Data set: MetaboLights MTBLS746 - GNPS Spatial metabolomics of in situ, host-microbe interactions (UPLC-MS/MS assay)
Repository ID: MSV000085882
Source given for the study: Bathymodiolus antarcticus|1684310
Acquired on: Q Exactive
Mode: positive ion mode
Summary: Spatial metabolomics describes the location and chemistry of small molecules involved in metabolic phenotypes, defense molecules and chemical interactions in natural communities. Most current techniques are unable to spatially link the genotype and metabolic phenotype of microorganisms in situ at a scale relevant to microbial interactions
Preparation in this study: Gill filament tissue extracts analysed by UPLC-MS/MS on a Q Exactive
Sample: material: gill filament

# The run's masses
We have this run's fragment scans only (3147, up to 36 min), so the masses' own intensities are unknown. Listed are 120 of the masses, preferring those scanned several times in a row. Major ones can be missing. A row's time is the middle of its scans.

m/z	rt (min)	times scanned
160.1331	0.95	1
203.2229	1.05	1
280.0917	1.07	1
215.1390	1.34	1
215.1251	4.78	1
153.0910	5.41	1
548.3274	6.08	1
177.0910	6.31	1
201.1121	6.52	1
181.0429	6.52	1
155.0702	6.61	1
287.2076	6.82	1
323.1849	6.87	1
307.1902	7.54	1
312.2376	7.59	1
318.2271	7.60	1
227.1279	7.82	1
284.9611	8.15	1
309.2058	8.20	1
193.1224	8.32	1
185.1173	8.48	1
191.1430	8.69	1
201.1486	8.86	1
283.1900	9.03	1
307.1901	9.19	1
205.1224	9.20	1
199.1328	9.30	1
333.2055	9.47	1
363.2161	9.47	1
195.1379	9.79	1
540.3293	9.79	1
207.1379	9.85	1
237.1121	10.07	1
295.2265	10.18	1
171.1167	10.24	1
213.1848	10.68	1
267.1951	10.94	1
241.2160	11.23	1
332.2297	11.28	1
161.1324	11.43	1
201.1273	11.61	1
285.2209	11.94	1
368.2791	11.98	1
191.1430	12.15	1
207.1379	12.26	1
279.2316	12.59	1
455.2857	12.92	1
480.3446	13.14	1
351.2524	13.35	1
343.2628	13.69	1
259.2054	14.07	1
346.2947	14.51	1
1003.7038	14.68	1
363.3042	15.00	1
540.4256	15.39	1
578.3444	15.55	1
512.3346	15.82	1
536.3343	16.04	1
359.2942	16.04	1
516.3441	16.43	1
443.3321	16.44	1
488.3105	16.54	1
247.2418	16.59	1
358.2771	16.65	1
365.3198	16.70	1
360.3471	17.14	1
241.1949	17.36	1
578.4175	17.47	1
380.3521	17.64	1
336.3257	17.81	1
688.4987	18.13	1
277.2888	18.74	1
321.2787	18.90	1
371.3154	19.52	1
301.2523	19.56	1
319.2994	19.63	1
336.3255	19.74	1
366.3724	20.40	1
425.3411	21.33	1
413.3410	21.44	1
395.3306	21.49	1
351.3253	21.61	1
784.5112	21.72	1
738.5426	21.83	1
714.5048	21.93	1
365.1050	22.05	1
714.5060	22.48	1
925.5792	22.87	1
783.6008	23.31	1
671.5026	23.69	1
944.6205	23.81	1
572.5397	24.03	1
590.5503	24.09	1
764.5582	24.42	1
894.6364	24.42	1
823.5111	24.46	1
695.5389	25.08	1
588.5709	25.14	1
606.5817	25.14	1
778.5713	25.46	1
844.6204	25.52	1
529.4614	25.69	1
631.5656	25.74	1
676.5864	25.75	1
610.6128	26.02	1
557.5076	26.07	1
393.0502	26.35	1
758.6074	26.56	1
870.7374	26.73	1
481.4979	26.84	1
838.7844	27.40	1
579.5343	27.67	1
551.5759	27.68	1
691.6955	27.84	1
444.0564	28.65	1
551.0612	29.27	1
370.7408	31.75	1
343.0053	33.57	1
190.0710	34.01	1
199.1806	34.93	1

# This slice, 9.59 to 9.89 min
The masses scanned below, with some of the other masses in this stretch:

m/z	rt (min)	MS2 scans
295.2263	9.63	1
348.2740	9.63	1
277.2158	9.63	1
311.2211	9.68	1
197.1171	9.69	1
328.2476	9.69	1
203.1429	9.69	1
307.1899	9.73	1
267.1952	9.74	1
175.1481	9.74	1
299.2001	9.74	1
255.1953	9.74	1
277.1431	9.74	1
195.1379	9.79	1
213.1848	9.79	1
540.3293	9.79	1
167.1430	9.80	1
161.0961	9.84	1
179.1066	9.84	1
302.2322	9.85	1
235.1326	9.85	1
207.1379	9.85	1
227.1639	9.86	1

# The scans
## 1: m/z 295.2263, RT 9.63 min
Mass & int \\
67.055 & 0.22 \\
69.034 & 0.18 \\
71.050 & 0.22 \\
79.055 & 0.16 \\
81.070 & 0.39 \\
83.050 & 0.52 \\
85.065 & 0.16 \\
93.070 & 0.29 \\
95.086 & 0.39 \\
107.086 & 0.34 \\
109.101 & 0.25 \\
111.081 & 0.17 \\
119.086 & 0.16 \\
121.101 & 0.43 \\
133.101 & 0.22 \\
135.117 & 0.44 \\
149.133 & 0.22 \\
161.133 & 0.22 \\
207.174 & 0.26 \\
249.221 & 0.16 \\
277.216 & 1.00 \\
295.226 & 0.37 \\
Ion formula C18H31O3+; adduct and structure open.
Fragment ions: 67.055 C5H7+; 69.034 C4H5O+; 71.050 C4H7O+; 79.055 C6H7+; 81.070 C6H9+; 83.050 C5H7O+; 85.065 C5H9O+; 93.070 C7H9+; 95.086 C7H11+; 107.086 C8H11+ (loss of C10H20O3); 109.101 C8H13+ (loss of C10H18O3); 111.081 C7H11O+ (loss of C11H20O2); 119.086 C9H11+ (loss of C9H20O3); 133.101 C10H13+ (loss of C8H18O3); 135.117 C10H15+ (loss of C8H16O3); 149.133 C11H17+ (loss of C7H14O3); 161.133 C12H17+ (loss of C6H14O3); 207.174 C14H23O+ (loss of C4H8O2); 249.221 C17H29O+ (loss of CH2O2); 277.216 C18H29O2+ (loss of H2O); 295.226 C18H31O3+ precursor

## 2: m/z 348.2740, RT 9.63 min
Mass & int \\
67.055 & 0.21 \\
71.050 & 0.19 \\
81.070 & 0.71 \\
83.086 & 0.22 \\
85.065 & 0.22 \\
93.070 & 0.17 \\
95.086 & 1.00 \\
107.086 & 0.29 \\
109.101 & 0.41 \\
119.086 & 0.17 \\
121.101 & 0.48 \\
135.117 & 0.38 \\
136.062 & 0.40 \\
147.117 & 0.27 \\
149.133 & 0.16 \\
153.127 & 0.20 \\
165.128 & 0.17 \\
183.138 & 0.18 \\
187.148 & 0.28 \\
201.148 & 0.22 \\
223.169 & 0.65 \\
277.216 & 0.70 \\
Tentative composition C18H38NO5+.
Fragment ions: 67.055 C5H7+; 71.050 C4H7O+; 81.070 C6H9+; 83.086 C6H11+; 85.065 C5H9O+; 93.070 C7H9+; 95.086 C7H11+; 107.086 C8H11+; 109.101 C8H13+; 119.086 C9H11+; 135.117 C10H15+; 136.062 C4H10NO4+; 147.117 C11H15+; 149.133 C11H17+; 153.127 C10H17O+; 165.128 C11H17O+; 183.138 C11H19O2+; 187.148 C14H19+; 201.148 C11H21O3+ (loss of C7H17NO2); 277.216 C18H29O2+

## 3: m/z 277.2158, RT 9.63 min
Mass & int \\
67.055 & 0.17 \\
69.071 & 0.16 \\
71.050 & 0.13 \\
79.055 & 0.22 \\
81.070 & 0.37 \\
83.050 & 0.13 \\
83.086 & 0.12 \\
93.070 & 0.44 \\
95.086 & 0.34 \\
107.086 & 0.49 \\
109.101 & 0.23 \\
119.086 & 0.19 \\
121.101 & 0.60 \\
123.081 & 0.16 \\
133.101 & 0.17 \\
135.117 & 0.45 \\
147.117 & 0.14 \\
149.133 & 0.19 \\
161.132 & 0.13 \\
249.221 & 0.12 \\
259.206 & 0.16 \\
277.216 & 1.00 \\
Ion formula C18H29O2+; adduct and structure open.
Fragment ions: 67.055 C5H7+; 69.071 C5H9+; 71.050 C4H7O+; 79.055 C6H7+ (loss of C12H22O2); 81.070 C6H9+ (loss of C12H20O2); 83.050 C5H7O+ (loss of C13H22O); 83.086 C6H11+ (loss of C12H18O2); 93.070 C7H9+ (loss of C11H20O2); 95.086 C7H11+ (loss of C11H18O2); 107.086 C8H11+ (loss of C10H18O2); 109.101 C8H13+ (loss of C10H16O2); 119.086 C9H11+ (loss of C9H18O2); 123.081 C8H11O+ (loss of C10H18O); 133.101 C10H13+ (loss of C8H16O2); 135.117 C10H15+ (loss of C8H14O2); 147.117 C11H15+ (loss of C7H14O2); 149.133 C11H17+ (loss of C7H12O2); 161.132 C12H17+ (loss of C6H12O2); 249.221 C17H29O+ (loss of CO); 259.206 C18H27O+ (loss of H2O); 277.216 C18H29O2+ precursor

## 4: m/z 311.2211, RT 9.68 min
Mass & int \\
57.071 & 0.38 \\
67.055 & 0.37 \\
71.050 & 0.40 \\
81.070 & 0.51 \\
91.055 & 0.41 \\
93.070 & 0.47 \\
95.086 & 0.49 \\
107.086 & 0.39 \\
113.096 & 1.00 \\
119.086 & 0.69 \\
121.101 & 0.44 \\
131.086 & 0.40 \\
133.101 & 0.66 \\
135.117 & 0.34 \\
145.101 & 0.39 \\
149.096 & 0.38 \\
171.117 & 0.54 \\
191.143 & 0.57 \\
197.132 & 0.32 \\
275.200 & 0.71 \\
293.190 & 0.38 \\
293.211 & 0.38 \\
Ion formula C18H31O4+; adduct and structure open.
Fragment ions: 57.071 C4H9+; 67.055 C5H7+; 71.050 C4H7O+; 81.070 C6H9+; 91.055 C7H7+; 93.070 C7H9+; 95.086 C7H11+; 107.086 C8H11+; 113.096 C7H13O+ (loss of C11H18O3); 119.086 C9H11+ (loss of C9H20O4); 131.086 C10H11+; 133.101 C10H13+ (loss of C8H18O4); 135.117 C10H15+ (loss of C8H16O4); 145.101 C11H13+; 149.096 C10H13O+ (loss of C8H18O3); 171.117 C13H15+; 191.143 C13H19O+ (loss of C5H12O3); 197.132 C15H17+

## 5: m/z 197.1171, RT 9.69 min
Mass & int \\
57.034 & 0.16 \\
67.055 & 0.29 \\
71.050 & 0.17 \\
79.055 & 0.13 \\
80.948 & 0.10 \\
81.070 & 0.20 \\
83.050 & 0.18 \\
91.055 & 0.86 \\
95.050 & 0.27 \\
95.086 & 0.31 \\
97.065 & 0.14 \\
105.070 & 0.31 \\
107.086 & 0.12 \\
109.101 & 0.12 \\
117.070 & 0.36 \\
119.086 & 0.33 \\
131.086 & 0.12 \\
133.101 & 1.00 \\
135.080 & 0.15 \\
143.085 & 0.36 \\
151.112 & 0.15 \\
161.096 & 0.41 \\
Ion formula C11H17O3+; adduct and structure open.
Fragment ions: 57.034 C3H5O+ (loss of C8H12O2); 67.055 C5H7+ (loss of C6H10O3); 71.050 C4H7O+ (loss of C7H10O2); 79.055 C6H7+ (loss of C5H10O3); 81.070 C6H9+ (loss of C5H8O3); 83.050 C5H7O+ (loss of C6H10O2); 91.055 C7H7+ (loss of C4H10O3); 95.050 C6H7O+ (loss of C5H10O2); 95.086 C7H11+ (loss of C4H6O3); 97.065 C6H9O+ (loss of C5H8O2); 105.070 C8H9+ (loss of C3H8O3); 107.086 C8H11+ (loss of C3H6O3); 109.101 C8H13+ (loss of C3H4O3); 117.070 C9H9+; 119.086 C9H11+ (loss of C2H6O3); 131.086 C10H11+; 133.101 C10H13+ (loss of CH2O2 + H2O); 135.080 C9H11O+ (loss of C2H6O2); 143.085 C11H11+ (loss of 3 H2O); 151.112 C10H15O+ (loss of CH2O2); 161.096 C11H13O+ (loss of 2 H2O)
Ranked candidates for C11H16O3 [M+H]+: Loliolide, CC1(C)CC(O)CC2(C)OC(=O)C=C12, p=26%; 1-oxacyclododec-9-ene-2,12-dione, O=C1CC=CCCCCCCC(=O)O1, p=4%; something else, p=70%

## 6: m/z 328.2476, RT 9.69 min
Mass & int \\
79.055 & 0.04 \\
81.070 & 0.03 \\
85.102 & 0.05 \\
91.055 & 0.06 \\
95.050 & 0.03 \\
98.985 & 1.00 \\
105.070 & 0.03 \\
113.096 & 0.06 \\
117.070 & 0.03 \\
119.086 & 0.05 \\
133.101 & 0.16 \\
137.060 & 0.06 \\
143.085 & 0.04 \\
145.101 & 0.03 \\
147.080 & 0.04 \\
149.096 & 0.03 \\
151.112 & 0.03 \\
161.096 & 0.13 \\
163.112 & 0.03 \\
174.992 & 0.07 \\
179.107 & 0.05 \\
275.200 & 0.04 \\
Ion C18H34NO4+, likely [M+NH4]+ of C18H30O4; structure open. Some main peaks are unassigned, so the spectrum may be mixed.

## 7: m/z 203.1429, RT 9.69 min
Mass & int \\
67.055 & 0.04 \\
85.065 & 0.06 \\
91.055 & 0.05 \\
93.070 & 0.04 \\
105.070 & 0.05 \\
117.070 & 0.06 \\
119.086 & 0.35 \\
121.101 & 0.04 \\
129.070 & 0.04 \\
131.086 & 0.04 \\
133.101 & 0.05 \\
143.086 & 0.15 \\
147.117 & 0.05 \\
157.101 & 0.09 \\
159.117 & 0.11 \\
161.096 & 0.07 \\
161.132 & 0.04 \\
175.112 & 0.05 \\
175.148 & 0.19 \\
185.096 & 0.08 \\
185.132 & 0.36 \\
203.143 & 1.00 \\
Ion formula C14H19O+; adduct and structure open.
Fragment ions: 67.055 C5H7+ (loss of C9H12O); 85.065 C5H9O+ (loss of C9H10); 91.055 C7H7+ (loss of C7H12O); 93.070 C7H9+ (loss of C7H10O); 105.070 C8H9+ (loss of C6H10O); 117.070 C9H9+ (loss of C5H10O); 119.086 C9H11+ (loss of C5H8O); 129.070 C10H9+ (loss of C4H10O); 131.086 C10H11+ (loss of C4H8O); 133.101 C10H13+ (loss of C4H6O); 143.086 C11H11+ (loss of C3H8O); 147.117 C11H15+ (loss of C3H4O); 157.101 C12H13+ (loss of C2H6O); 159.117 C12H15+ (loss of C2H4O); 161.096 C11H13O+ (loss of C3H6); 161.132 C12H17+ (loss of C2H2O); 175.112 C12H15O+ (loss of C2H4); 175.148 C13H19+ (loss of CO); 185.132 C14H17+ (loss of H2O); 203.143 C14H19O+ precursor

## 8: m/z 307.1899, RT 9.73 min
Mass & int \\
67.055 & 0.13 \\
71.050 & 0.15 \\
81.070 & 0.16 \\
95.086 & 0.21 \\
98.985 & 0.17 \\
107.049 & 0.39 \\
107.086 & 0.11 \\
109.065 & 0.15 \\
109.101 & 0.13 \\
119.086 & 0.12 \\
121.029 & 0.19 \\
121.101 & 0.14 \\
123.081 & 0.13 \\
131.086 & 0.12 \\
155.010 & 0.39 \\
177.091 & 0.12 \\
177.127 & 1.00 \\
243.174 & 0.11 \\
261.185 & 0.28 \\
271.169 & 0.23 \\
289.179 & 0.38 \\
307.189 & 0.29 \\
Ion formula C18H27O4+; adduct and structure open.
Fragment ions: 67.055 C5H7+; 71.050 C4H7O+; 81.070 C6H9+; 95.086 C7H11+; 107.049 C7H7O+; 107.086 C8H11+; 109.065 C7H9O+ (loss of C11H18O3); 109.101 C8H13+ (loss of C10H14O4); 119.086 C9H11+ (loss of C9H16O4); 121.029 C7H5O2+ (loss of C11H22O2); 123.081 C8H11O+ (loss of C10H16O3); 131.086 C10H11+ (loss of C8H16O4); 177.091 C11H13O2+ (loss of C7H14O2); 177.127 C12H17O+ (loss of C6H10O3); 243.174 C17H23O+ (loss of CH2O2 + H2O); 261.185 C17H25O2+ (loss of CH2O2); 271.169 C18H23O2+ (loss of 2 H2O); 307.189 C18H27O4+ precursor

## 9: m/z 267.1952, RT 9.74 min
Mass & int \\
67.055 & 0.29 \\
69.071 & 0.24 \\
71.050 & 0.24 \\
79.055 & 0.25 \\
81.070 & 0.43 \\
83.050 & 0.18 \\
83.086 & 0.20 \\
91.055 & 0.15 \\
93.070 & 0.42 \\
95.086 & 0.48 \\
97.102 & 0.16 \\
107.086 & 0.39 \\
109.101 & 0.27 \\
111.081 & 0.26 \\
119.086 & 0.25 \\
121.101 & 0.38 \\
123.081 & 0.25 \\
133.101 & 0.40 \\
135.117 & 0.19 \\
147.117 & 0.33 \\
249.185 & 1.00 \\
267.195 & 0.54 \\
Ion formula C16H27O3+; adduct and structure open.
Fragment ions: 67.055 C5H7+; 69.071 C5H9+ (loss of C11H18O3); 71.050 C4H7O+ (loss of C12H20O2); 79.055 C6H7+ (loss of C10H20O3); 81.070 C6H9+ (loss of C10H18O3); 83.050 C5H7O+ (loss of C11H20O2); 83.086 C6H11+ (loss of C10H16O3); 91.055 C7H7+ (loss of C9H20O3); 93.070 C7H9+ (loss of C9H18O3); 95.086 C7H11+ (loss of C9H16O3); 97.102 C7H13+ (loss of C9H14O3); 107.086 C8H11+ (loss of C8H16O3); 109.101 C8H13+ (loss of C8H14O3); 111.081 C7H11O+ (loss of C9H16O2); 119.086 C9H11+ (loss of C7H16O3); 123.081 C8H11O+ (loss of C8H16O2); 133.101 C10H13+ (loss of C6H14O3); 135.117 C10H15+ (loss of C6H12O3); 147.117 C11H15+ (loss of C5H12O3); 249.185 C16H25O2+ (loss of H2O); 267.195 C16H27O3+ precursor

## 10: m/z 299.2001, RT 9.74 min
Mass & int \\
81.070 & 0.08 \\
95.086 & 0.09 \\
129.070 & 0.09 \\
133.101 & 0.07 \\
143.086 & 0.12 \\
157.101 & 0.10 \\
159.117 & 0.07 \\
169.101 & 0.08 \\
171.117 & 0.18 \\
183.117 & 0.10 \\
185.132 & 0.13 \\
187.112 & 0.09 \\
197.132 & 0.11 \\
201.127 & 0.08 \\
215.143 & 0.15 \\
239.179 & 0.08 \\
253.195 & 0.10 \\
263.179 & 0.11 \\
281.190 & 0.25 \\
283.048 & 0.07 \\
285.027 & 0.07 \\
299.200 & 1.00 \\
Ion formula C20H27O2+; adduct and structure open.
Fragment ions: 81.070 C6H9+; 95.086 C7H11+; 129.070 C10H9+ (loss of C10H18O2); 133.101 C10H13+ (loss of C10H14O2); 143.086 C11H11+ (loss of C9H16O2); 157.101 C12H13+ (loss of C8H14O2); 159.117 C12H15+ (loss of C8H12O2); 169.101 C13H13+ (loss of C7H14O2); 171.117 C13H15+ (loss of C7H12O2); 183.117 C14H15+ (loss of C6H12O2); 185.132 C14H17+ (loss of C6H10O2); 187.112 C13H15O+ (loss of C7H12O); 197.132 C15H17+ (loss of C5H10O2); 201.127 C14H17O+ (loss of C6H10O); 215.143 C15H19O+ (loss of C5H8O); 239.179 C18H23+ (loss of C2H4O2); 299.200 C20H27O2+ precursor
Ranked candidates for C20H30O4 [M+H-2H2O]+: Prostaglandin J2, CCCCCC(O)C=CC1C(=O)C=CC1CC=CCCCC(=O)O, p=12%; something else, p=88%

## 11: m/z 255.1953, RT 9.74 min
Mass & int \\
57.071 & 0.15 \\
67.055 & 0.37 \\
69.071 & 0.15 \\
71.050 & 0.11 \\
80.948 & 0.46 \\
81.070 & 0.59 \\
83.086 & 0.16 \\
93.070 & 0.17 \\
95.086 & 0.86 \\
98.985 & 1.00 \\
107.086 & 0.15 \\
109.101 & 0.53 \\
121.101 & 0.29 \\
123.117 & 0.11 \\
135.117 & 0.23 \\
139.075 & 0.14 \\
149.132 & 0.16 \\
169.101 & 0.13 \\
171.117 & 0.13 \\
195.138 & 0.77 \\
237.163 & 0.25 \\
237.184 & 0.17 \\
Ion formula C15H27O3+; adduct and structure open.
Fragment ions: 57.071 C4H9+ (loss of C11H18O3); 67.055 C5H7+ (loss of C10H20O3); 69.071 C5H9+ (loss of C10H18O3); 71.050 C4H7O+ (loss of C11H20O2); 81.070 C6H9+ (loss of C9H18O3); 83.086 C6H11+ (loss of C9H16O3); 93.070 C7H9+ (loss of C8H18O3); 95.086 C7H11+ (loss of C8H16O3); 107.086 C8H11+ (loss of C7H16O3); 109.101 C8H13+ (loss of C7H14O3); 123.117 C9H15+ (loss of C6H12O3); 135.117 C10H15+ (loss of C5H12O3); 139.075 C8H11O2+ (loss of C7H16O); 149.132 C11H17+ (loss of C4H10O3); 171.117 C13H15+; 195.138 C12H19O2+ (loss of C3H8O)
Ranked candidates for C15H26O3 [M+H]+: 6-Acetoxydihydrotheaspirane, CC(=O)OC1(C)CCCC(C)(C)C12CCC(C)O2, p=5%; oxacyclohexadecane-2,12-dione, O=C1CCCCCCCCCC(=O)OCCCC1, p=5%; Oxacyclohexadecane-2,13-dione, O=C1CCCCCCCCCCC(=O)OCCC1, p=4%; something else, p=86%

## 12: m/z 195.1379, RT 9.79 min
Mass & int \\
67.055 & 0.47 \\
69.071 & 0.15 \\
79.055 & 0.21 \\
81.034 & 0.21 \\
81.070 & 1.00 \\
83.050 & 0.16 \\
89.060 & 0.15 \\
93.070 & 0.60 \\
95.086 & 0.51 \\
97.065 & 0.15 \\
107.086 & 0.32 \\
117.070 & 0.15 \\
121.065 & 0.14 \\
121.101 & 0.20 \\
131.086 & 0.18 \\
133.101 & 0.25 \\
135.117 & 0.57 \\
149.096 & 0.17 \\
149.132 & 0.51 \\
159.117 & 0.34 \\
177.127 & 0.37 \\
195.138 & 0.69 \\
Ion formula C12H19O2+; adduct and structure open.
Fragment ions: 67.055 C5H7+ (loss of C7H12O2); 69.071 C5H9+ (loss of C7H10O2); 79.055 C6H7+ (loss of C6H12O2); 81.034 C5H5O+ (loss of C7H14O); 81.070 C6H9+ (loss of C6H10O2); 83.050 C5H7O+ (loss of C7H12O); 93.070 C7H9+ (loss of C5H10O2); 95.086 C7H11+ (loss of C5H8O2); 97.065 C6H9O+ (loss of C6H10O); 107.086 C8H11+ (loss of C4H8O2); 117.070 C9H9+; 121.065 C8H9O+ (loss of C4H10O); 131.086 C10H11+; 133.101 C10H13+ (loss of C2H6O2); 135.117 C10H15+ (loss of C2H4O2); 149.096 C10H13O+ (loss of C2H6O); 149.132 C11H17+ (loss of CH2O2); 159.117 C12H15+ (loss of 2 H2O); 177.127 C12H17O+ (loss of H2O); 195.138 C12H19O2+ precursor

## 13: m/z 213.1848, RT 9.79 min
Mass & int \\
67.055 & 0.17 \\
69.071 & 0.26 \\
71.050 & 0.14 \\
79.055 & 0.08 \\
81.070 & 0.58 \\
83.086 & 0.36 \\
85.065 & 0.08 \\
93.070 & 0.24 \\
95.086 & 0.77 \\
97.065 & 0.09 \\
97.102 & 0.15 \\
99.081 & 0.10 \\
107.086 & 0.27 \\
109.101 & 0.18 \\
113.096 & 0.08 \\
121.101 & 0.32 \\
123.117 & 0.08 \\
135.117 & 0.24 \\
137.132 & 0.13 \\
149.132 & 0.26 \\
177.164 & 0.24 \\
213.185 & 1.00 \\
Ion formula C13H25O2+; adduct and structure open.
Fragment ions: 67.055 C5H7+ (loss of C8H18O2); 69.071 C5H9+ (loss of C8H16O2); 71.050 C4H7O+ (loss of C9H18O); 79.055 C6H7+; 81.070 C6H9+ (loss of C7H16O2); 83.086 C6H11+ (loss of C7H14O2); 85.065 C5H9O+ (loss of C8H16O); 93.070 C7H9+; 95.086 C7H11+ (loss of C6H14O2); 97.065 C6H9O+ (loss of C7H16O); 97.102 C7H13+ (loss of C6H12O2); 99.081 C6H11O+ (loss of C7H14O); 107.086 C8H11+; 109.101 C8H13+ (loss of C5H12O2); 113.096 C7H13O+ (loss of C6H12O); 123.117 C9H15+ (loss of C4H10O2); 135.117 C10H15+; 137.132 C10H17+ (loss of C3H8O2); 149.132 C11H17+; 177.164 C13H21+ (loss of 2 H2O); 213.185 C13H25O2+ precursor

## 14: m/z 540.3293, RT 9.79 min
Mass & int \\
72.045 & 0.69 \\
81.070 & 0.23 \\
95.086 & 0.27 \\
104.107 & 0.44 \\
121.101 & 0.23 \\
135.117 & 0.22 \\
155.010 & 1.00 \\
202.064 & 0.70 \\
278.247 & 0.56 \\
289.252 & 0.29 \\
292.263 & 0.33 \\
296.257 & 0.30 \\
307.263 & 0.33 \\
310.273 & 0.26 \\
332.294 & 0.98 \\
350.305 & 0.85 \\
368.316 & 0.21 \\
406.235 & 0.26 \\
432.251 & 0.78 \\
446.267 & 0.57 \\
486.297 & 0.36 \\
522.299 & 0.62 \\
Fragments with one fitting formula: 135.117 C10H15+, 104.107 C5H14NO+, 95.086 C7H11+, 81.070 C6H9+, 72.045 C3H6NO+. Commonly read as 104.107 (choline), though other structures fit. Formula: undetermined. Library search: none.

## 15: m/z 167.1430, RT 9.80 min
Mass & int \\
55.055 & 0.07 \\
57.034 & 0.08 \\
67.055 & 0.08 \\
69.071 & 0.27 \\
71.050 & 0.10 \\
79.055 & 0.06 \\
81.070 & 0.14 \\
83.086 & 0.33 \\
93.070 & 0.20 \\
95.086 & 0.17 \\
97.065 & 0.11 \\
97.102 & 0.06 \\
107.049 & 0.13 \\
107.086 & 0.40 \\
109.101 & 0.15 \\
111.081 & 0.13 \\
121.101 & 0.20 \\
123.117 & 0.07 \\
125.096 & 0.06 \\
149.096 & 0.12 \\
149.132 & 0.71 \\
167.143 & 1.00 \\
Level 3: related to the [M+H-2H2O]+ ion of 12-Hydroxy lauric acid, O=C(O)CCCCCCCCCCCO, with -CH2 (-14.0157 Da). Ion formula C11H19O+. The formula is firmer than the structure.
Fragment ions: 55.055 C4H7+ (loss of C7H12O); 57.034 C3H5O+ (loss of C8H14); 67.055 C5H7+ (loss of C6H12O); 69.071 C5H9+ (loss of C6H10O); 71.050 C4H7O+ (loss of C7H12); 79.055 C6H7+ (loss of C5H12O); 81.070 C6H9+ (loss of C5H10O); 83.086 C6H11+ (loss of C5H8O); 93.070 C7H9+ (loss of C4H10O); 95.086 C7H11+ (loss of C4H8O); 97.065 C6H9O+ (loss of C5H10); 97.102 C7H13+ (loss of C4H6O); 107.086 C8H11+ (loss of C3H8O); 109.101 C8H13+ (loss of C3H6O); 111.081 C7H11O+ (loss of C4H8); 123.117 C9H15+ (loss of C2H4O); 125.096 C8H13O+ (loss of C3H6); 149.132 C11H17+ (loss of H2O); 167.143 C11H19O+ precursor

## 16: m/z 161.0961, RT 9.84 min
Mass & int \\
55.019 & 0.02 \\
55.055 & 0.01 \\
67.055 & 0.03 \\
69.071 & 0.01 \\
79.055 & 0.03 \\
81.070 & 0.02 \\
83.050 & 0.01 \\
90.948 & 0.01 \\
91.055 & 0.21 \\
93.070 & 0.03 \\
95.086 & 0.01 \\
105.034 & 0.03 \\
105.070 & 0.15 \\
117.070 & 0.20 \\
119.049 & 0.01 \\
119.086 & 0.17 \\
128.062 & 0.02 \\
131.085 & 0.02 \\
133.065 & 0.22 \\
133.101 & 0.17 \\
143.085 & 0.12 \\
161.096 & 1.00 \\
Ion formula C11H13O+; adduct and structure open.
Fragment ions: 55.019 C3H3O+ (loss of C8H10); 67.055 C5H7+ (loss of C6H6O); 79.055 C6H7+ (loss of C5H6O); 81.070 C6H9+ (loss of C5H4O); 91.055 C7H7+ (loss of C4H6O); 93.070 C7H9+ (loss of C4H4O); 95.086 C7H11+ (loss of C4H2O); 105.034 C7H5O+ (loss of C4H8); 105.070 C8H9+ (loss of C3H4O); 117.070 C9H9+ (loss of C2H4O); 119.049 C8H7O+ (loss of C3H6); 119.086 C9H11+ (loss of C2H2O); 131.085 C10H11+ (loss of CH2O); 133.065 C9H9O+ (loss of C2H4); 133.101 C10H13+ (loss of CO); 143.085 C11H11+ (loss of H2O); 161.096 C11H13O+ precursor

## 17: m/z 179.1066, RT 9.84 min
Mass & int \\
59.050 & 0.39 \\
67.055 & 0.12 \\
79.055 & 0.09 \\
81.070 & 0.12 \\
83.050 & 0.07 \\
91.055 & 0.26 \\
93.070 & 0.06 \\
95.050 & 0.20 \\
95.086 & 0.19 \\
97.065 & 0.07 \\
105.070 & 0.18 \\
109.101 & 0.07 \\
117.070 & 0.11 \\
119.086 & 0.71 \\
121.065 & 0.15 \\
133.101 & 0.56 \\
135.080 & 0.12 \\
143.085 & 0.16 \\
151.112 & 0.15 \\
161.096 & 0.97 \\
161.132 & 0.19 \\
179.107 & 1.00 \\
Ion C11H15O2+, likely [M+H]+ of C11H14O2; structure open.
Fragment ions: 59.050 C3H7O+ (loss of C8H8O); 67.055 C5H7+ (loss of C6H8O2); 79.055 C6H7+ (loss of C5H8O2); 81.070 C6H9+ (loss of C5H6O2); 83.050 C5H7O+ (loss of C6H8O); 91.055 C7H7+ (loss of C4H8O2); 93.070 C7H9+ (loss of C4H6O2); 95.050 C6H7O+ (loss of C5H8O); 95.086 C7H11+ (loss of C4H4O2); 97.065 C6H9O+ (loss of C5H6O); 105.070 C8H9+ (loss of C3H6O2); 109.101 C8H13+ (loss of C3H2O2); 117.070 C9H9+ (loss of C2H6O2); 119.086 C9H11+ (loss of C2H4O2); 121.065 C8H9O+ (loss of C3H6O); 133.101 C10H13+ (loss of CH2O2); 135.080 C9H11O+ (loss of C2H4O); 143.085 C11H11+ (loss of 2 H2O); 151.112 C10H15O+ (loss of CO); 161.096 C11H13O+ (loss of H2O); 179.107 C11H15O2+ precursor

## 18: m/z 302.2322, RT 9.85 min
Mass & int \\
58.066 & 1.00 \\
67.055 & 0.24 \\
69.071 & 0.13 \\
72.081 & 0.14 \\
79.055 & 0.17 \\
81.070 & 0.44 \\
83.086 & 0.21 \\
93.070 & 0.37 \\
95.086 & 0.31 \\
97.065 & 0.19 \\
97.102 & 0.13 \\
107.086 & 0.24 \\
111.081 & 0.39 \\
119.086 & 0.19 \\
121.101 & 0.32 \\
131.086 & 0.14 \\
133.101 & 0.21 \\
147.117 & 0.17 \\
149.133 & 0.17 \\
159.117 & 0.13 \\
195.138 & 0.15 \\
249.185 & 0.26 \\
Tentative composition C16H32NO4+.
Fragment ions: 58.066 C3H8N+; 67.055 C5H7+; 69.071 C5H9+; 72.081 C4H10N+; 79.055 C6H7+; 81.070 C6H9+; 83.086 C6H11+; 93.070 C7H9+; 95.086 C7H11+; 97.065 C6H9O+; 97.102 C7H13+; 107.086 C8H11+; 111.081 C7H11O+ (loss of C9H21NO3); 119.086 C9H11+; 131.086 C10H11+; 133.101 C10H13+; 147.117 C11H15+; 149.133 C11H17+; 159.117 C12H15+; 249.185 C16H25O2+ (loss of 2 H2O + NH3)

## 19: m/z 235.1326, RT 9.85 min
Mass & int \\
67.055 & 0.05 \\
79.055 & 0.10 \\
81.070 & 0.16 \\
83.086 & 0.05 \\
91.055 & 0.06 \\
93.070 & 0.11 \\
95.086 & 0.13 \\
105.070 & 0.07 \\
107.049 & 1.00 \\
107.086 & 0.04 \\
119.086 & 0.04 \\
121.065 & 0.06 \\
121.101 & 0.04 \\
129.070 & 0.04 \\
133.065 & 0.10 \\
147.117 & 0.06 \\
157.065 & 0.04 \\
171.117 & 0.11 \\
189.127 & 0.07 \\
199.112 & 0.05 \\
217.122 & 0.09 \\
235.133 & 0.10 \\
Ion formula C14H19O3+; adduct and structure open.
Fragment ions: 67.055 C5H7+ (loss of C9H12O3); 79.055 C6H7+ (loss of C8H12O3); 81.070 C6H9+ (loss of C8H10O3); 83.086 C6H11+ (loss of C8H8O3); 91.055 C7H7+ (loss of C7H12O3); 93.070 C7H9+ (loss of C7H10O3); 95.086 C7H11+ (loss of C7H8O3); 105.070 C8H9+ (loss of C6H10O3); 107.049 C7H7O+ (loss of C7H12O2); 107.086 C8H11+ (loss of C6H8O3); 121.065 C8H9O+ (loss of C6H10O2); 129.070 C10H9+ (loss of C4H10O3); 133.065 C9H9O+ (loss of C5H10O2); 147.117 C11H15+ (loss of C3H4O3); 157.065 C11H9O+; 171.117 C13H15+ (loss of CH2O2 + H2O); 189.127 C13H17O+ (loss of CH2O2); 199.112 C14H15O+ (loss of 2 H2O); 217.122 C14H17O2+ (loss of H2O); 235.133 C14H19O3+ precursor

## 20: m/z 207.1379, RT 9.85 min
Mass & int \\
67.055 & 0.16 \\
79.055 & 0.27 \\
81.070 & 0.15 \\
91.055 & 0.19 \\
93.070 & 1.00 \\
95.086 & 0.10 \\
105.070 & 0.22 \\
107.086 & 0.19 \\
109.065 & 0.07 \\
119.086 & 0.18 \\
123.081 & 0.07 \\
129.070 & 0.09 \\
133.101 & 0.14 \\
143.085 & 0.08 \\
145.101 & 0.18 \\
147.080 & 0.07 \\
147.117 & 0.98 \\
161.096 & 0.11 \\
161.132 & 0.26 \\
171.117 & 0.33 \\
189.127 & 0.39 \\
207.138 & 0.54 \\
Ion formula C13H19O2+; adduct and structure open.
Fragment ions: 67.055 C5H7+ (loss of C8H12O2); 79.055 C6H7+ (loss of C7H12O2); 81.070 C6H9+ (loss of C7H10O2); 91.055 C7H7+ (loss of C6H12O2); 93.070 C7H9+ (loss of C6H10O2); 95.086 C7H11+ (loss of C6H8O2); 105.070 C8H9+ (loss of C5H10O2); 107.086 C8H11+ (loss of C5H8O2); 109.065 C7H9O+ (loss of C6H10O); 119.086 C9H11+ (loss of C4H8O2); 123.081 C8H11O+ (loss of C5H8O); 129.070 C10H9+; 133.101 C10H13+ (loss of C3H6O2); 143.085 C11H11+; 145.101 C11H13+ (loss of C2H6O2); 147.080 C10H11O+ (loss of C3H8O); 147.117 C11H15+ (loss of C2H4O2); 161.096 C11H13O+ (loss of C2H6O); 161.132 C12H17+ (loss of CH2O2); 171.117 C13H15+ (loss of 2 H2O); 189.127 C13H17O+ (loss of H2O); 207.138 C13H19O2+ precursor

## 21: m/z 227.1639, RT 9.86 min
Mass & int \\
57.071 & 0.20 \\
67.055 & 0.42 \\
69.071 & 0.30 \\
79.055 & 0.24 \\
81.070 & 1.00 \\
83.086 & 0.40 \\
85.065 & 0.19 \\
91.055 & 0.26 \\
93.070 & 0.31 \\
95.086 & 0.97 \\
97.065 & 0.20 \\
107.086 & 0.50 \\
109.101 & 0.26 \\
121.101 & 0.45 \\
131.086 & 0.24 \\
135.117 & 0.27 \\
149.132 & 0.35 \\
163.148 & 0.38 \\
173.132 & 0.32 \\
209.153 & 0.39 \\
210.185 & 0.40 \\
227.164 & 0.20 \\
Ion formula C13H23O3+; adduct and structure open.
Fragment ions: 57.071 C4H9+ (loss of C9H14O3); 67.055 C5H7+ (loss of C8H16O3); 69.071 C5H9+ (loss of C8H14O3); 79.055 C6H7+ (loss of C7H16O3); 81.070 C6H9+ (loss of C7H14O3); 83.086 C6H11+ (loss of C7H12O3); 85.065 C5H9O+ (loss of C8H14O2); 91.055 C7H7+; 93.070 C7H9+ (loss of C6H14O3); 95.086 C7H11+ (loss of C6H12O3); 97.065 C6H9O+ (loss of C7H14O2); 107.086 C8H11+ (loss of C5H12O3); 109.101 C8H13+ (loss of C5H10O3); 131.086 C10H11+; 135.117 C10H15+ (loss of C3H8O3); 149.132 C11H17+ (loss of C2H6O3); 163.148 C12H19+ (loss of CH2O2 + H2O); 173.132 C13H17+ (loss of 3 H2O); 209.153 C13H21O2+ (loss of H2O); 227.164 C13H23O3+ precursor

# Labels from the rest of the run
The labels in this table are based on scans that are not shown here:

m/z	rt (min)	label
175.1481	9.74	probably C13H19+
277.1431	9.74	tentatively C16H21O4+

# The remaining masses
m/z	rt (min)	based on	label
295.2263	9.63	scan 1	C18H31O3+
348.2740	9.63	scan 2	tentatively C18H38NO5+
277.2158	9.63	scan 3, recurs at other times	C18H29O2+ (perhaps background, or a peak's tail)
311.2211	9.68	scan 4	C18H31O4+
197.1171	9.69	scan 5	C11H17O3+
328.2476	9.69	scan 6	probably C18H30O4 [M+NH4]+ (the spectrum may be mixed)
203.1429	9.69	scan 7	C14H19O+
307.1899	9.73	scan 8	C18H27O4+
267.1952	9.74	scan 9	C16H27O3+
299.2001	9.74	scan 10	C20H27O2+
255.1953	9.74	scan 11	C15H27O3+
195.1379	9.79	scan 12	C12H19O2+
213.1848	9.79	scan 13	C13H25O2+
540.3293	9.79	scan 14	unknown
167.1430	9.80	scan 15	C11H19O+
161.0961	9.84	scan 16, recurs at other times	C11H13O+ (perhaps background, or a peak's tail)
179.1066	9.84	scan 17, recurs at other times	probably C11H14O2 [M+H]+ (perhaps background, or a peak's tail)
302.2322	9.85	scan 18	tentatively C16H32NO4+
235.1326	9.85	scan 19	C14H19O3+
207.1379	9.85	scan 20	C13H19O2+
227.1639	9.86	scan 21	C13H23O3+